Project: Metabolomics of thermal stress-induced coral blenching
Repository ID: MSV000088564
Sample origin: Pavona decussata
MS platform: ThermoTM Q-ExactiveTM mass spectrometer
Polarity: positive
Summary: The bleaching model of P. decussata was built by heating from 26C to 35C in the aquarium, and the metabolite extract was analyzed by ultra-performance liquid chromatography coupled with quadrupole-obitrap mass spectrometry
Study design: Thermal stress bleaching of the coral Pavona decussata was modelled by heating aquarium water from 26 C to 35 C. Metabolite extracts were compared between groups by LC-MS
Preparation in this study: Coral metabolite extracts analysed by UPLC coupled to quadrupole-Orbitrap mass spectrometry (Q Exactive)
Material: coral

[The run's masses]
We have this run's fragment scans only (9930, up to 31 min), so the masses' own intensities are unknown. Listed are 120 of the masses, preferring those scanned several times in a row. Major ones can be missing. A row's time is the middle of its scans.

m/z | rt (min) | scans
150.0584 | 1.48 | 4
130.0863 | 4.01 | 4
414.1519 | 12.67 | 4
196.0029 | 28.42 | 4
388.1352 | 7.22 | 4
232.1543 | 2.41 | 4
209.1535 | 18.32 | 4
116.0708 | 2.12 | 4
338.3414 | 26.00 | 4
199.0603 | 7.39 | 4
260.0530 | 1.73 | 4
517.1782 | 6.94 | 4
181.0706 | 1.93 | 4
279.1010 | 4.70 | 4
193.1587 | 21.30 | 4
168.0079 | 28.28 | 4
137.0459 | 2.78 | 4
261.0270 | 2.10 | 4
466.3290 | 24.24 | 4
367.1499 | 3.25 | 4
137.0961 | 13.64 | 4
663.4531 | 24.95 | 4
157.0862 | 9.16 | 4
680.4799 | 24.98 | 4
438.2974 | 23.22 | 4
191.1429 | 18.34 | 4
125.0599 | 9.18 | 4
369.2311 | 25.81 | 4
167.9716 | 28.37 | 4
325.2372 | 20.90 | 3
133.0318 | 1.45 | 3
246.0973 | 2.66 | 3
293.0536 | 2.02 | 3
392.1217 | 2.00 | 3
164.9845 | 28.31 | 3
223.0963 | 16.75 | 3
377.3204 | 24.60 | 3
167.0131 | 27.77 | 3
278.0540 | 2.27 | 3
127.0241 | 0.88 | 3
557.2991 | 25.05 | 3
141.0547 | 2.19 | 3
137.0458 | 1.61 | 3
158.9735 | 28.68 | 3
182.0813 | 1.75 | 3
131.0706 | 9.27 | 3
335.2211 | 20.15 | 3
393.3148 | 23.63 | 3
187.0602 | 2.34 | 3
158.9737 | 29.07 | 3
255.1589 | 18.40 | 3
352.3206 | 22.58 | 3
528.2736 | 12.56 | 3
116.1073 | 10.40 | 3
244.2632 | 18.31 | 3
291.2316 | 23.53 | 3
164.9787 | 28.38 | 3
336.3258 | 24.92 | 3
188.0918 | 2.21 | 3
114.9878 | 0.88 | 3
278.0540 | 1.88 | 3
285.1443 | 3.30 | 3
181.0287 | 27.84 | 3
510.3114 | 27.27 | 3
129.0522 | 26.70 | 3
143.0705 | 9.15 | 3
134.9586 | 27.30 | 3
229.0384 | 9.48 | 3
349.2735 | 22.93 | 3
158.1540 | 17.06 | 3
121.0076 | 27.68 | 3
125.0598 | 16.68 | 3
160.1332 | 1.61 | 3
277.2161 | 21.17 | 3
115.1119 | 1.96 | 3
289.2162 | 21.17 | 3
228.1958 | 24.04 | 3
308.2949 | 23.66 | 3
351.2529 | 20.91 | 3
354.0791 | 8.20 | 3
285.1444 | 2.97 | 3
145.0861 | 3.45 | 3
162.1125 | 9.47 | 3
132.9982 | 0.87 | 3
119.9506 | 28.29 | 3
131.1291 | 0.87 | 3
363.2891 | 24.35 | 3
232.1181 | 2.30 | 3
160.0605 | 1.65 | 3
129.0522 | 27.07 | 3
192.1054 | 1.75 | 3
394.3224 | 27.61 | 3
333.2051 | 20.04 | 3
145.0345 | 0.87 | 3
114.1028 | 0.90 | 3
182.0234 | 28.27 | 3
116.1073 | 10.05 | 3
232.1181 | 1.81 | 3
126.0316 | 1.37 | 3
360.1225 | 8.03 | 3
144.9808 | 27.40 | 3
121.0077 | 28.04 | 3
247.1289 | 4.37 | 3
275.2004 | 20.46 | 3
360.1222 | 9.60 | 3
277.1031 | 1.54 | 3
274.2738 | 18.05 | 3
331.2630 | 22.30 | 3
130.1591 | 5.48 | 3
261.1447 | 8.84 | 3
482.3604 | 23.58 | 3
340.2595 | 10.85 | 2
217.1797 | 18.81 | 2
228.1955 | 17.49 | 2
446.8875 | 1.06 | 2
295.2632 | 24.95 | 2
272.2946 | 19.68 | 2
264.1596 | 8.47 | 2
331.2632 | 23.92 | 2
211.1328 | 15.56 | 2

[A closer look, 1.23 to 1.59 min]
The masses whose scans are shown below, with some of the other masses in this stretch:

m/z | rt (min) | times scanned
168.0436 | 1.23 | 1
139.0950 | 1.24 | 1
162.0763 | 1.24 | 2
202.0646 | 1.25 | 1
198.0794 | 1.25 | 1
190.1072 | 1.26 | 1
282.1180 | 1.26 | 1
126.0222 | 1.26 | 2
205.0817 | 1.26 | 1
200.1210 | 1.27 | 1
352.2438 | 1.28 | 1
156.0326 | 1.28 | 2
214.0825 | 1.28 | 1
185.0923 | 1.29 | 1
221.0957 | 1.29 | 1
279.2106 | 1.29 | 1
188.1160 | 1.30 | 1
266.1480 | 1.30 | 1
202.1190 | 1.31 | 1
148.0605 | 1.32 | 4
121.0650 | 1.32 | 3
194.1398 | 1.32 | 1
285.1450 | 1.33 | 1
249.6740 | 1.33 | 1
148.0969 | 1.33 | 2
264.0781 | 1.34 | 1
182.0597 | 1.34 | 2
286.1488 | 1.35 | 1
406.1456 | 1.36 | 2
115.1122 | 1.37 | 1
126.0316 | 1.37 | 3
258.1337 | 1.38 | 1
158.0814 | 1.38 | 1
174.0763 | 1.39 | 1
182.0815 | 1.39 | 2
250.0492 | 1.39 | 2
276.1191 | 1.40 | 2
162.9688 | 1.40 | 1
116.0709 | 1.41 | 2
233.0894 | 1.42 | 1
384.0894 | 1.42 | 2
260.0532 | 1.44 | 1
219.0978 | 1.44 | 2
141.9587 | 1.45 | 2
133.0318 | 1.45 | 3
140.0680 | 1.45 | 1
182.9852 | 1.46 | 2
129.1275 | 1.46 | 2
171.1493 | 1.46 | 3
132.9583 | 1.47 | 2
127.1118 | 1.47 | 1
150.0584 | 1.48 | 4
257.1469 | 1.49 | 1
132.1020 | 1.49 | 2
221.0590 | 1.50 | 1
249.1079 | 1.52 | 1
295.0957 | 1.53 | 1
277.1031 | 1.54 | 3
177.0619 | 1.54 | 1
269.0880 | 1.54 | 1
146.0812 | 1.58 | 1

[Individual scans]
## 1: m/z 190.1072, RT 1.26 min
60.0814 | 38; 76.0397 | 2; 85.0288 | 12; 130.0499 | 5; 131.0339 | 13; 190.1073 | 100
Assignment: Ion formula C8H16NO4+; adduct and structure open.
Annotated peaks:
  190.1073 precursor
  131.0339 C5H7O4+ loss of C3H9N
  130.0499 C5H8NO3+ loss of C3H8O
  85.0288 C4H5O2+
  76.0397 C2H6NO2+
  60.0814 C3H10N+

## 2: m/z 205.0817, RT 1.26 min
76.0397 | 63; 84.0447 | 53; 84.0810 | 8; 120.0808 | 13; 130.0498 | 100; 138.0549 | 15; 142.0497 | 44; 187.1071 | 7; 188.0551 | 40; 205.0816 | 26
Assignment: [M+H]+ of C7H12N2O5, probably Glutamylglycine, NC(CCC(=O)NCC(=O)O)C(=O)O. Class: Carboxylic acids and derivatives.
Annotated peaks:
  205.0816 precursor
  188.0551 C7H10NO5+ loss of NH3
  142.0497 C6H8NO3+ loss of CH5NO2
  130.0498 C5H8NO3+ loss of C2H5NO2
  84.0810 C5H10N+
  84.0447 C4H6NO+
  76.0397 C2H6NO2+
Candidates for C7H12N2O5 [M+H]+, with the chance of each:
  Glutamylglycine, NC(CCC(=O)NCC(=O)O)C(=O)O 0.72
  something else 0.28

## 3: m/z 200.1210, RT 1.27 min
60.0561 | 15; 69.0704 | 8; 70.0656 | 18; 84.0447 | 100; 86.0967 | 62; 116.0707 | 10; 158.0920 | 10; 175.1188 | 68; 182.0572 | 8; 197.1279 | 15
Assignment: Fragments with one fitting formula: 86.0967 C5H12N+, 70.0656 C4H8N+, 69.0704 C5H9+.

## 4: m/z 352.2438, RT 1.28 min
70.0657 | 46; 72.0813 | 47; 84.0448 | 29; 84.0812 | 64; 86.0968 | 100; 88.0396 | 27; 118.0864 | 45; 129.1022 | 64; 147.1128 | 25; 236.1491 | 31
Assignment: Fragments with one fitting formula: 147.1128 C6H15N2O2+, 129.1022 C6H13N2O+, 118.0864 C5H12NO2+, 88.0396 C3H6NO2+, 86.0968 C5H12N+, 84.0812 C5H10N+, 84.0448 C4H6NO+, 72.0813 C4H10N+, 70.0657 C4H8N+.

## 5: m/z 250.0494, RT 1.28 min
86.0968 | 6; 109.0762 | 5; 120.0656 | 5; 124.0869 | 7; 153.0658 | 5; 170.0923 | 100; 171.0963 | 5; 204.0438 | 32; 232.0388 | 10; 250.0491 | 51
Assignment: Ion C7H12N3O5S+, likely [M+H]+ of C7H11N3O5S; structure open.
Annotated peaks:
  250.0491 precursor
  232.0388 C7H10N3O4S+ loss of H2O
  204.0438 C6H10N3O3S+ loss of CH2O2
  170.0923 C7H12N3O2+ loss of SO3
  153.0658 C7H9N2O2+ loss of H3NO3S
  124.0869 C6H10N3+
  120.0656 C4H10NO3+
  109.0762 C6H9N2+
  86.0968 C5H12N+
Candidates for C7H11N3O5S [M+H]+, with the chance of each:
  Cn1cnc(CC(NS(=O)(=O)O)C(=O)O)c1 (in silico) 0.16
  Cn1cncc1CC(NS(=O)(=O)O)C(=O)O (in silico) 0.05
  something else 0.79

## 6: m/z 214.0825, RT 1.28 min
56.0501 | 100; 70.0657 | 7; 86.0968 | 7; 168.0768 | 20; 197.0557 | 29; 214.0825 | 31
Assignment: Ion C8H12N3O4+, likely [M+H]+ of C8H11N3O4; structure open. Class: Carboxylic acids and derivatives.
Annotated peaks:
  214.0825 precursor
  197.0557 C8H9N2O4+ loss of NH3
  168.0768 C7H10N3O2+ loss of CH2O2
  86.0968 C5H12N+
  70.0657 C4H8N+
  56.0501 C3H6N+

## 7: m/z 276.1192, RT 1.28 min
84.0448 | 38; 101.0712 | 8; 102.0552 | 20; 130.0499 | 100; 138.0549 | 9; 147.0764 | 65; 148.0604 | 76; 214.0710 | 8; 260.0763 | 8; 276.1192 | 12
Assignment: Ion formula C10H18N3O6+; adduct and structure open.
Annotated peaks:
  276.1192 precursor
  214.0710 C9H12NO5+ loss of CH6N2O
  148.0604 C5H10NO4+
  147.0764 C5H11N2O3+
  138.0549 C7H8NO2+
  130.0499 C5H8NO3+
  102.0552 C4H8NO2+
  101.0712 C4H9N2O+
  84.0448 C4H6NO+

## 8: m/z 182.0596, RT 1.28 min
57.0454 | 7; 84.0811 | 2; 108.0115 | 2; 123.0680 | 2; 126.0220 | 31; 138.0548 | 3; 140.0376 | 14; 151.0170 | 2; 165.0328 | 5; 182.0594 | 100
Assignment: Tentatively 2-[carbamimidoyl(methyl)amino]ethanesulfonic acid, CN(CCS(=O)(=O)O)C(=N)N (C4H11N3O3S, [M+H]+). This scan alone may not settle the call.
Annotated peaks:
  182.0594 precursor
  165.0328 C4H9N2O3S+ loss of NH3
  151.0170 C3H7N2O3S+ loss of CH5N
  140.0376 C3H10NO3S+ loss of CH2N2
  126.0220 C2H8NO3S+ loss of C2H4N2
  108.0115 C2H6NO2S+ loss of C2H6N2O
  57.0454 C2H5N2+
Candidates for C4H11N3O3S [M+H]+, with the chance of each:
  2-[carbamimidoyl(methyl)amino]ethanesulfonic acid, CN(CCS(=O)(=O)O)C(=N)N 0.70
  something else 0.30

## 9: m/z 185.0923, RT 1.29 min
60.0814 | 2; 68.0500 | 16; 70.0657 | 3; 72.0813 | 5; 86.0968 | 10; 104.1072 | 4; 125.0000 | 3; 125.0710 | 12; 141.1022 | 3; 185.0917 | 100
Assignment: Ion formula C8H13N2O3+; adduct and structure open.
Annotated peaks:
  185.0917 precursor
  141.1022 C7H13N2O+ loss of CO2
  125.0710 C6H9N2O+ loss of C2H4O2
  86.0968 C5H12N+ loss of C3HNO3
  72.0813 C4H10N+
  70.0657 C4H8N+
  68.0500 C4H6N+
  60.0814 C3H10N+
Candidates for C8H12N2O3 [M+H]+, with the chance of each:
  COC(C(=O)[O-])c1cn(C)c[n+]1C 0.27
  something else 0.73

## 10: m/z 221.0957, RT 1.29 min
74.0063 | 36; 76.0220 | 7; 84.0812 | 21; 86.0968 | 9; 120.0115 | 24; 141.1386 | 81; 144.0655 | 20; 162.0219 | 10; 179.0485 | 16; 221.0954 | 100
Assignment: Tentative composition C8H17N2O3S+.
Annotated peaks:
  221.0954 precursor
  179.0485 C5H11N2O3S+ loss of C3H6
  162.0219 C5H8NO3S+ loss of C3H9N
  144.0655 C6H10NO3+ loss of C2H7NS
  141.1386 C8H17N2+ loss of SO3
  120.0115 C3H6NO2S+
  86.0968 C5H12N+
  84.0812 C5H10N+
  76.0220 C2H6NS+
  74.0063 C2H4NS+

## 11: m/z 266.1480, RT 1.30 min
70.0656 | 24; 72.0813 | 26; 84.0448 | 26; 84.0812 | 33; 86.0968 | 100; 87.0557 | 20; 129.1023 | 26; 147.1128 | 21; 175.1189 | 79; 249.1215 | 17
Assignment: Mass differences fit NH3 to 249.1215. Fragments with one fitting formula: 147.1128 C6H15N2O2+, 129.1023 C6H13N2O+, 87.0557 C3H7N2O+, 86.0968 C5H12N+, 84.0812 C5H10N+, 84.0448 C4H6NO+, 72.0813 C4H10N+, 70.0656 C4H8N+.

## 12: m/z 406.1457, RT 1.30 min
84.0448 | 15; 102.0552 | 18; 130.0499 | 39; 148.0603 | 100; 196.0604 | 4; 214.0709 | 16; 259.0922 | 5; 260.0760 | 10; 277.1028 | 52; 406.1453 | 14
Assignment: Ion formula C15H24N3O10+; adduct and structure open.
Annotated peaks:
  406.1453 precursor
  277.1028 C10H17N2O7+
  260.0760 C10H14NO7+
  259.0922 C10H15N2O6+
  214.0709 C9H12NO5+
  196.0604 C9H10NO4+
  148.0603 C5H10NO4+
  130.0499 C5H8NO3+
  102.0552 C4H8NO2+
  84.0448 C4H6NO+

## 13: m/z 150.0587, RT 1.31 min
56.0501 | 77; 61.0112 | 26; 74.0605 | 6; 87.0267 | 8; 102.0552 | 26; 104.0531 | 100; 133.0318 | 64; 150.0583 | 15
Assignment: [M+H]+ of Methionine (C5H11NO2S); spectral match. CSCCC(N)C(=O)O.
Annotated peaks:
  150.0583 precursor
  133.0318 C5H9O2S+ loss of NH3
  104.0531 C4H10NS+ loss of CH2O2
  102.0552 C4H8NO2+ loss of CH4S
  87.0267 C4H7S+ loss of CH5NO2
  74.0605 C3H8NO+ loss of C2H4OS
  61.0112 C2H5S+ loss of C3H7NO2
  56.0501 C3H6N+ loss of C2H6O2S

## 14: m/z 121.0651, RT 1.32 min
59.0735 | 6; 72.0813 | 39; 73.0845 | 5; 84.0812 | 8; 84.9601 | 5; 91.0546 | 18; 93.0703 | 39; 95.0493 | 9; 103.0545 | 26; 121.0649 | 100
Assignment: Mass differences fit H2O to 103.0545, CO to 93.0703, CH2O to 91.0546. Fragments with one fitting formula: 103.0545 C8H7+, 95.0493 C6H7O+, 93.0703 C7H9+, 91.0546 C7H7+, 72.0813 C4H10N+.

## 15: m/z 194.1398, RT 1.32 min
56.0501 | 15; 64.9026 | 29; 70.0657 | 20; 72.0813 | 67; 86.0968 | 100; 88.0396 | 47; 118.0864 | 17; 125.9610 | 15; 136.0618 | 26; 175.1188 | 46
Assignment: Ion C9H16N5+, likely [M+H]+ of C9H15N5; structure open.
Annotated peaks:
  136.0618 C5H6N5+ loss of C4H10
  86.0968 C5H12N+
  72.0813 C4H10N+
  70.0657 C4H8N+
  56.0501 C3H6N+

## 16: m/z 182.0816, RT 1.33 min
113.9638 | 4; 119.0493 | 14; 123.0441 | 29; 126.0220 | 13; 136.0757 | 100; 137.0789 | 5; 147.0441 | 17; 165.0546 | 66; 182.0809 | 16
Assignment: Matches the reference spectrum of Tyrosine. Formula C9H11NO3, ion [M+H]+, structure NC(Cc1ccc(O)cc1)C(=O)O. Class: Organic acids and derivatives / Carboxylic acids and derivatives.
Annotated peaks:
  182.0809 precursor
  165.0546 C9H9O3+ loss of NH3
  147.0441 C9H7O2+ loss of H2O + NH3
  136.0757 C8H10NO+ loss of CH2O2
  123.0441 C7H7O2+ loss of C2H5NO
  119.0493 C8H7O+ loss of CH5NO2

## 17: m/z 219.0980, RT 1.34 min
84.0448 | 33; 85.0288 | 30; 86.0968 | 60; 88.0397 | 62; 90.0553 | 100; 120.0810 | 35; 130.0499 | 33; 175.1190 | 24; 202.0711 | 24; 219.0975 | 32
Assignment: Ion C8H15N2O5+, likely [M+H]+ of C8H14N2O5; structure open. Class: Carboxylic acids and derivatives.
Annotated peaks:
  219.0975 precursor
  202.0711 C8H12NO5+ loss of NH3
  130.0499 C5H8NO3+ loss of C3H7NO2
  90.0553 C3H8NO2+
  88.0397 C3H6NO2+
  86.0968 C5H12N+
  85.0288 C4H5O2+
  84.0448 C4H6NO+
Candidates for C8H14N2O5 [M+H]+, with the chance of each:
  CC(NC(=O)CCC(N)C(=O)O)C(=O)O 0.18
  something else 0.82

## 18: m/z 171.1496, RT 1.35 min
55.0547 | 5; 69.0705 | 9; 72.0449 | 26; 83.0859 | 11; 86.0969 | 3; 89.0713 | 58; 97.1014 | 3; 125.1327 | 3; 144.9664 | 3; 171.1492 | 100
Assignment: Ion C9H19N2O+, likely [M+H]+ of C9H18N2O; structure open.
Annotated peaks:
  171.1492 precursor
  97.1014 C7H13+ loss of C2H6N2O
  89.0713 C3H9N2O+ loss of C6H10
  86.0969 C5H12N+ loss of C4H7NO
  83.0859 C6H11+ loss of C3H8N2O
  72.0449 C3H6NO+ loss of C6H13N
  69.0705 C5H9+
  55.0547 C4H7+
Candidates for C9H18N2O [M+H]+, with the chance of each:
  3-Cyclohexyl-1,1-dimethylurea, CN(C)C(=O)NC1CCCCC1 0.49
  something else 0.51

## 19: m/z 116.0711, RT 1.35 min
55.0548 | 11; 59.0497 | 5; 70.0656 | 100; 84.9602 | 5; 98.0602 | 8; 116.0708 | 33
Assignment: Ion formula C5H10NO2+; adduct and structure open. May be an in-source fragment.
Annotated peaks:
  116.0708 precursor
  98.0602 C5H8NO+ loss of H2O
  70.0656 C4H8N+ loss of CH2O2
  59.0497 C3H7O+ loss of C2H3NO
  55.0548 C4H7+ loss of CH3NO2

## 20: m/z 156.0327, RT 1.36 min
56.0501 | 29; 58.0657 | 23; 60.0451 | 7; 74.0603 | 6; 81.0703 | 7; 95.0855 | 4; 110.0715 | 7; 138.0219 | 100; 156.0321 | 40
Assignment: Level 2: Cysteinolic acid | C3H9NO4S | [M+H]+ | NC(CO)CS(=O)(=O)O.
Annotated peaks:
  156.0321 precursor
  138.0219 C3H8NO3S+ loss of H2O
  74.0603 C3H8NO+ loss of H2O3S
  60.0451 C2H6NO+ loss of CH4O3S
  58.0657 C3H8N+ loss of H2O4S
  56.0501 C3H6N+

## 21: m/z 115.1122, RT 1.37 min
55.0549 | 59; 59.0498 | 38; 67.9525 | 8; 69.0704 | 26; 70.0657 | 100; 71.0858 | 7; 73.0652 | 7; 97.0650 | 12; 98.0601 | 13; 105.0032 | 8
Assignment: Mass differences fit C2H6O to 69.0704, C4H8 to 59.0498. Fragments with one fitting formula: 73.0652 C4H9O+, 71.0858 C5H11+, 70.0657 C4H8N+, 69.0704 C5H9+, 59.0498 C3H7O+, 55.0549 C4H7+.

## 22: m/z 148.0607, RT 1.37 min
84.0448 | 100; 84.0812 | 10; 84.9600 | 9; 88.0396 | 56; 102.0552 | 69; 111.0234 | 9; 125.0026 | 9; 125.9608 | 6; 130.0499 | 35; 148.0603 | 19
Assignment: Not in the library, but it fragments like a known compound (CC(O)CNC(CO)C(=O)O) offset by -16.0313 = -CH4. Ion C5H10NO4+, neutral C5H9NO4. The link is tentative.
Annotated peaks:
  148.0603 precursor
  130.0499 C5H8NO3+ loss of H2O
  102.0552 C4H8NO2+ loss of CH2O2
  88.0396 C3H6NO2+ loss of C2H4O2
  84.0448 C4H6NO+ loss of CH2O2 + H2O

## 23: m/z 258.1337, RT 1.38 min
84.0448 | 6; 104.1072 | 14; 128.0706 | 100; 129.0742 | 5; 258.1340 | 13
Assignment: Tentative composition C12H20NO5+.
Annotated peaks:
  258.1340 precursor
  128.0706 C6H10NO2+
  104.1072 C5H14NO+
  84.0448 C4H6NO+

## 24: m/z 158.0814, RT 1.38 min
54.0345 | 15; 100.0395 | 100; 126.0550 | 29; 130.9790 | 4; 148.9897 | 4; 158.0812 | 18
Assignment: Ion formula C7H12NO3+; adduct and structure open.
Annotated peaks:
  158.0812 precursor
  126.0550 C6H8NO2+ loss of CH4O
  100.0395 C4H6NO2+ loss of C3H6O
  54.0345 C3H4N+

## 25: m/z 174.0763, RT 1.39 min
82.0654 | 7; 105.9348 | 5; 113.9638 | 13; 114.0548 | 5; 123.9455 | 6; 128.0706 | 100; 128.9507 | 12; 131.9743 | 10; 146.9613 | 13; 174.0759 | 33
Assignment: Ion C7H12NO4+, likely [M+H]+ of C7H11NO4; structure open. Class: Carboxylic acids and derivatives.
Annotated peaks:
  174.0759 precursor
  128.0706 C6H10NO2+ loss of CH2O2
  114.0548 C5H8NO2+ loss of C2H4O2
  82.0654 C5H8N+ loss of C2H4O4

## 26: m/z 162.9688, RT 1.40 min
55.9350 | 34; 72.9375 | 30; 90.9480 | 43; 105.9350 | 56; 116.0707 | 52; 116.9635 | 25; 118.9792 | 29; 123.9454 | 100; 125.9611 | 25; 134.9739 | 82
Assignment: Likely inorganic or metal-containing ion.

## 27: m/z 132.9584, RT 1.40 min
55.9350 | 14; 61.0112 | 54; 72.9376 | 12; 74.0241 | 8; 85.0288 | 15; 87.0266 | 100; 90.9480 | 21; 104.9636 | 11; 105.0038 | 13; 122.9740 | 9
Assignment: Likely inorganic or metal-containing ion. This scan alone may not settle the call.

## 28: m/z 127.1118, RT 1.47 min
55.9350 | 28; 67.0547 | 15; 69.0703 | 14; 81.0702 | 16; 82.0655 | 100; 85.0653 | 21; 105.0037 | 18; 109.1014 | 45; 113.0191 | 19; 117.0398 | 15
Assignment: Ion C8H15O+, likely [M+H]+ of C8H14O; structure open. Much of the strong signal is not assigned to this ion.

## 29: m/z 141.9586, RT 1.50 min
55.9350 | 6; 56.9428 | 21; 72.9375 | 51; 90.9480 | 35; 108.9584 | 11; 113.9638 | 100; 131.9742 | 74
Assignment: Likely inorganic or metal-containing ion.

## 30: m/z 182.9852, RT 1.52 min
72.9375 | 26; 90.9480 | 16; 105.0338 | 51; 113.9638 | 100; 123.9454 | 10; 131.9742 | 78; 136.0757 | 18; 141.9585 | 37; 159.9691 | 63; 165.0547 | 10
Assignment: Likely inorganic or metal-containing ion.

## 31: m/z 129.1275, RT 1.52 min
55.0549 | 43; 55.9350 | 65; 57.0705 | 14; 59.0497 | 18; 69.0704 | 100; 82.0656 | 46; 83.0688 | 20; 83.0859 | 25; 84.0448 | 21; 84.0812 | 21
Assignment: Mass differences fit C2H6O to 83.0859. Fragments with one fitting formula: 84.0812 C5H10N+, 83.0859 C6H11+, 69.0704 C5H9+, 59.0497 C3H7O+, 57.0705 C4H9+, 55.0549 C4H7+.

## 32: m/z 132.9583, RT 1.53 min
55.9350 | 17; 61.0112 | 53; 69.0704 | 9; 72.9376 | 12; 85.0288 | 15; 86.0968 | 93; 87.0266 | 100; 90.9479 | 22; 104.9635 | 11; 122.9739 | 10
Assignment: Likely inorganic or metal-containing ion. This scan alone may not settle the call.

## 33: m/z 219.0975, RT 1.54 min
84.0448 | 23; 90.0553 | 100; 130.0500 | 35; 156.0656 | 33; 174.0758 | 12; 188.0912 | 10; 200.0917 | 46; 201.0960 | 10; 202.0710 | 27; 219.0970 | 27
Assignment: Tentatively CC(NC(=O)CCC(N)C(=O)O)C(=O)O (C8H14N2O5, [M+H]+). Class: Carboxylic acids and derivatives.
Annotated peaks:
  219.0970 precursor
  202.0710 C8H12NO5+ loss of NH3
  174.0758 C7H12NO4+ loss of CH3NO
  156.0656 C7H10NO3+ loss of CH5NO2
  130.0500 C5H8NO3+ loss of C3H7NO2
  90.0553 C3H8NO2+
  84.0448 C4H6NO+
Candidates for C8H14N2O5 [M+H]+, with the chance of each:
  CC(NC(=O)CCC(N)C(=O)O)C(=O)O 0.63
  gamma-glutamyl-beta-alanine, NC(CCC(=O)NCCC(=O)O)C(=O)O 0.07
  something else 0.30

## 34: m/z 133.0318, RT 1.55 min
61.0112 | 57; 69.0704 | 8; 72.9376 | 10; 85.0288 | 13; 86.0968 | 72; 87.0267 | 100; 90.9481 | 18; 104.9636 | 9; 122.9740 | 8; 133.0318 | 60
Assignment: This mass peaks at the same time as that of scan 13, and the two masses fit one molecule, C5H11NO2S, as [M+H]+ there and [M+H-NH3]+ here. From this scan alone: Mass differences fit CH2O2 to 87.0267, CH4S to 85.0288. Fragments with one fitting formula: 85.0288 C4H5O2+, 69.0704 C5H9+.

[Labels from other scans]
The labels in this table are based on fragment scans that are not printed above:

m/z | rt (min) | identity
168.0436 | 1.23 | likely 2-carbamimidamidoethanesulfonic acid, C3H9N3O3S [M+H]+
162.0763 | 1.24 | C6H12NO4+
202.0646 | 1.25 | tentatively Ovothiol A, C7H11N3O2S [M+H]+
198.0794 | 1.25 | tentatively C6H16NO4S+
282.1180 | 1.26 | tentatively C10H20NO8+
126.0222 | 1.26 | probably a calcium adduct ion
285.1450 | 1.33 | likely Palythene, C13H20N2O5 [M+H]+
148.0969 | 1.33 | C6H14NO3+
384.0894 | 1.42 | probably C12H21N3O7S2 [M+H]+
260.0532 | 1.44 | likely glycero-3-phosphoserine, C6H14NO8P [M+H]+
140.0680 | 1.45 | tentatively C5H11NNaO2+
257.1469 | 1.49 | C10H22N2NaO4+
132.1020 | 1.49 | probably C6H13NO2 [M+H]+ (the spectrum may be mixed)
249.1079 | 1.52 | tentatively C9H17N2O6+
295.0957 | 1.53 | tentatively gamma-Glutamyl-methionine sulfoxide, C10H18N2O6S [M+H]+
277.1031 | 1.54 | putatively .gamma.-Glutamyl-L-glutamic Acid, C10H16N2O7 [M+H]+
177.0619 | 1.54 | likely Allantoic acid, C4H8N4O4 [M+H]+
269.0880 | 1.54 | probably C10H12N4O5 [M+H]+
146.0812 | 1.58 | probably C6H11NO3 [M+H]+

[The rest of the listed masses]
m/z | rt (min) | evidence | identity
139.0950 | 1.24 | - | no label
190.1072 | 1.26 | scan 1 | C8H16NO4+
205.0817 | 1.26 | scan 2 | likely Glutamylglycine, C7H12N2O5 [M+H]+
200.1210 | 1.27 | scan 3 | no label
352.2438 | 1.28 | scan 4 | no label
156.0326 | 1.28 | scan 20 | putatively Cysteinolic acid, C3H9NO4S [M+H]+
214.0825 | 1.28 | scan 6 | probably C8H11N3O4 [M+H]+
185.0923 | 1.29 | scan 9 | C8H13N2O3+
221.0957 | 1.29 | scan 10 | tentatively C8H17N2O3S+
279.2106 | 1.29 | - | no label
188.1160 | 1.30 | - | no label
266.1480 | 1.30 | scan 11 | no label
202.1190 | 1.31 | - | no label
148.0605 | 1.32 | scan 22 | C5H10NO4+
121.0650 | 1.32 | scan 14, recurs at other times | no label (perhaps background, or a peak's tail)
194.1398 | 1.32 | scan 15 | probably C9H15N5 [M+H]+
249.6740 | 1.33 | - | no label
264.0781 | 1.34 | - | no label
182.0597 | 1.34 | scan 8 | tentatively 2-[carbamimidoyl(methyl)amino]ethanesulfonic acid, C4H11N3O3S [M+H]+
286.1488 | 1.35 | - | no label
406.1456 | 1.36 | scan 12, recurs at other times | C15H24N3O10+ (perhaps background, or a peak's tail)
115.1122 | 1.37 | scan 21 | no label
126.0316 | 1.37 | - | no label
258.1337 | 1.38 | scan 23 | tentatively C12H20NO5+
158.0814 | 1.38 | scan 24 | C7H12NO3+
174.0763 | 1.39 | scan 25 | probably C7H11NO4 [M+H]+
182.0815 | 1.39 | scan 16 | putatively Tyrosine, C9H11NO3 [M+H]+
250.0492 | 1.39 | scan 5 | probably C7H11N3O5S [M+H]+
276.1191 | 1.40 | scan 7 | C10H18N3O6+
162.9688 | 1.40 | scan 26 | probably an inorganic or metal-containing ion
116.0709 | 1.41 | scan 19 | C5H10NO2+
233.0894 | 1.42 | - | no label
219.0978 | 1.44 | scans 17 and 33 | tentatively CC(NC(=O)CCC(N)C(=O)O)C(=O)O, C8H14N2O5 [M+H]+
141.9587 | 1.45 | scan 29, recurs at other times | probably an inorganic or metal-containing ion (perhaps background, or a peak's tail)
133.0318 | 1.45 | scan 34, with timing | probably [M+H-NH3]+ of the molecule that gives 150.0584 (putatively Methionine)
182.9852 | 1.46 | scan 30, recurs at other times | probably an inorganic or metal-containing ion (perhaps background, or a peak's tail)
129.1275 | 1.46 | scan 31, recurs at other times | no label (perhaps background, or a peak's tail)
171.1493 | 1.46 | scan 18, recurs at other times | probably C9H18N2O [M+H]+ (perhaps background, or a peak's tail)
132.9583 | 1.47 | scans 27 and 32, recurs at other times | probably an inorganic or metal-containing ion (perhaps background, or a peak's tail)
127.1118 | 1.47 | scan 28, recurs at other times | probably C8H14O [M+H]+ (the spectrum may be mixed) (perhaps background, or a peak's tail)
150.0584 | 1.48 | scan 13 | putatively Methionine, C5H11NO2S [M+H]+
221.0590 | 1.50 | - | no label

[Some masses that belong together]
- At 1.48 min, 2 masses probably come from one molecule, putatively Methionine (C5H11NO2S): 150.0584 [M+H]+ and 133.0318 [M+H-NH3]+.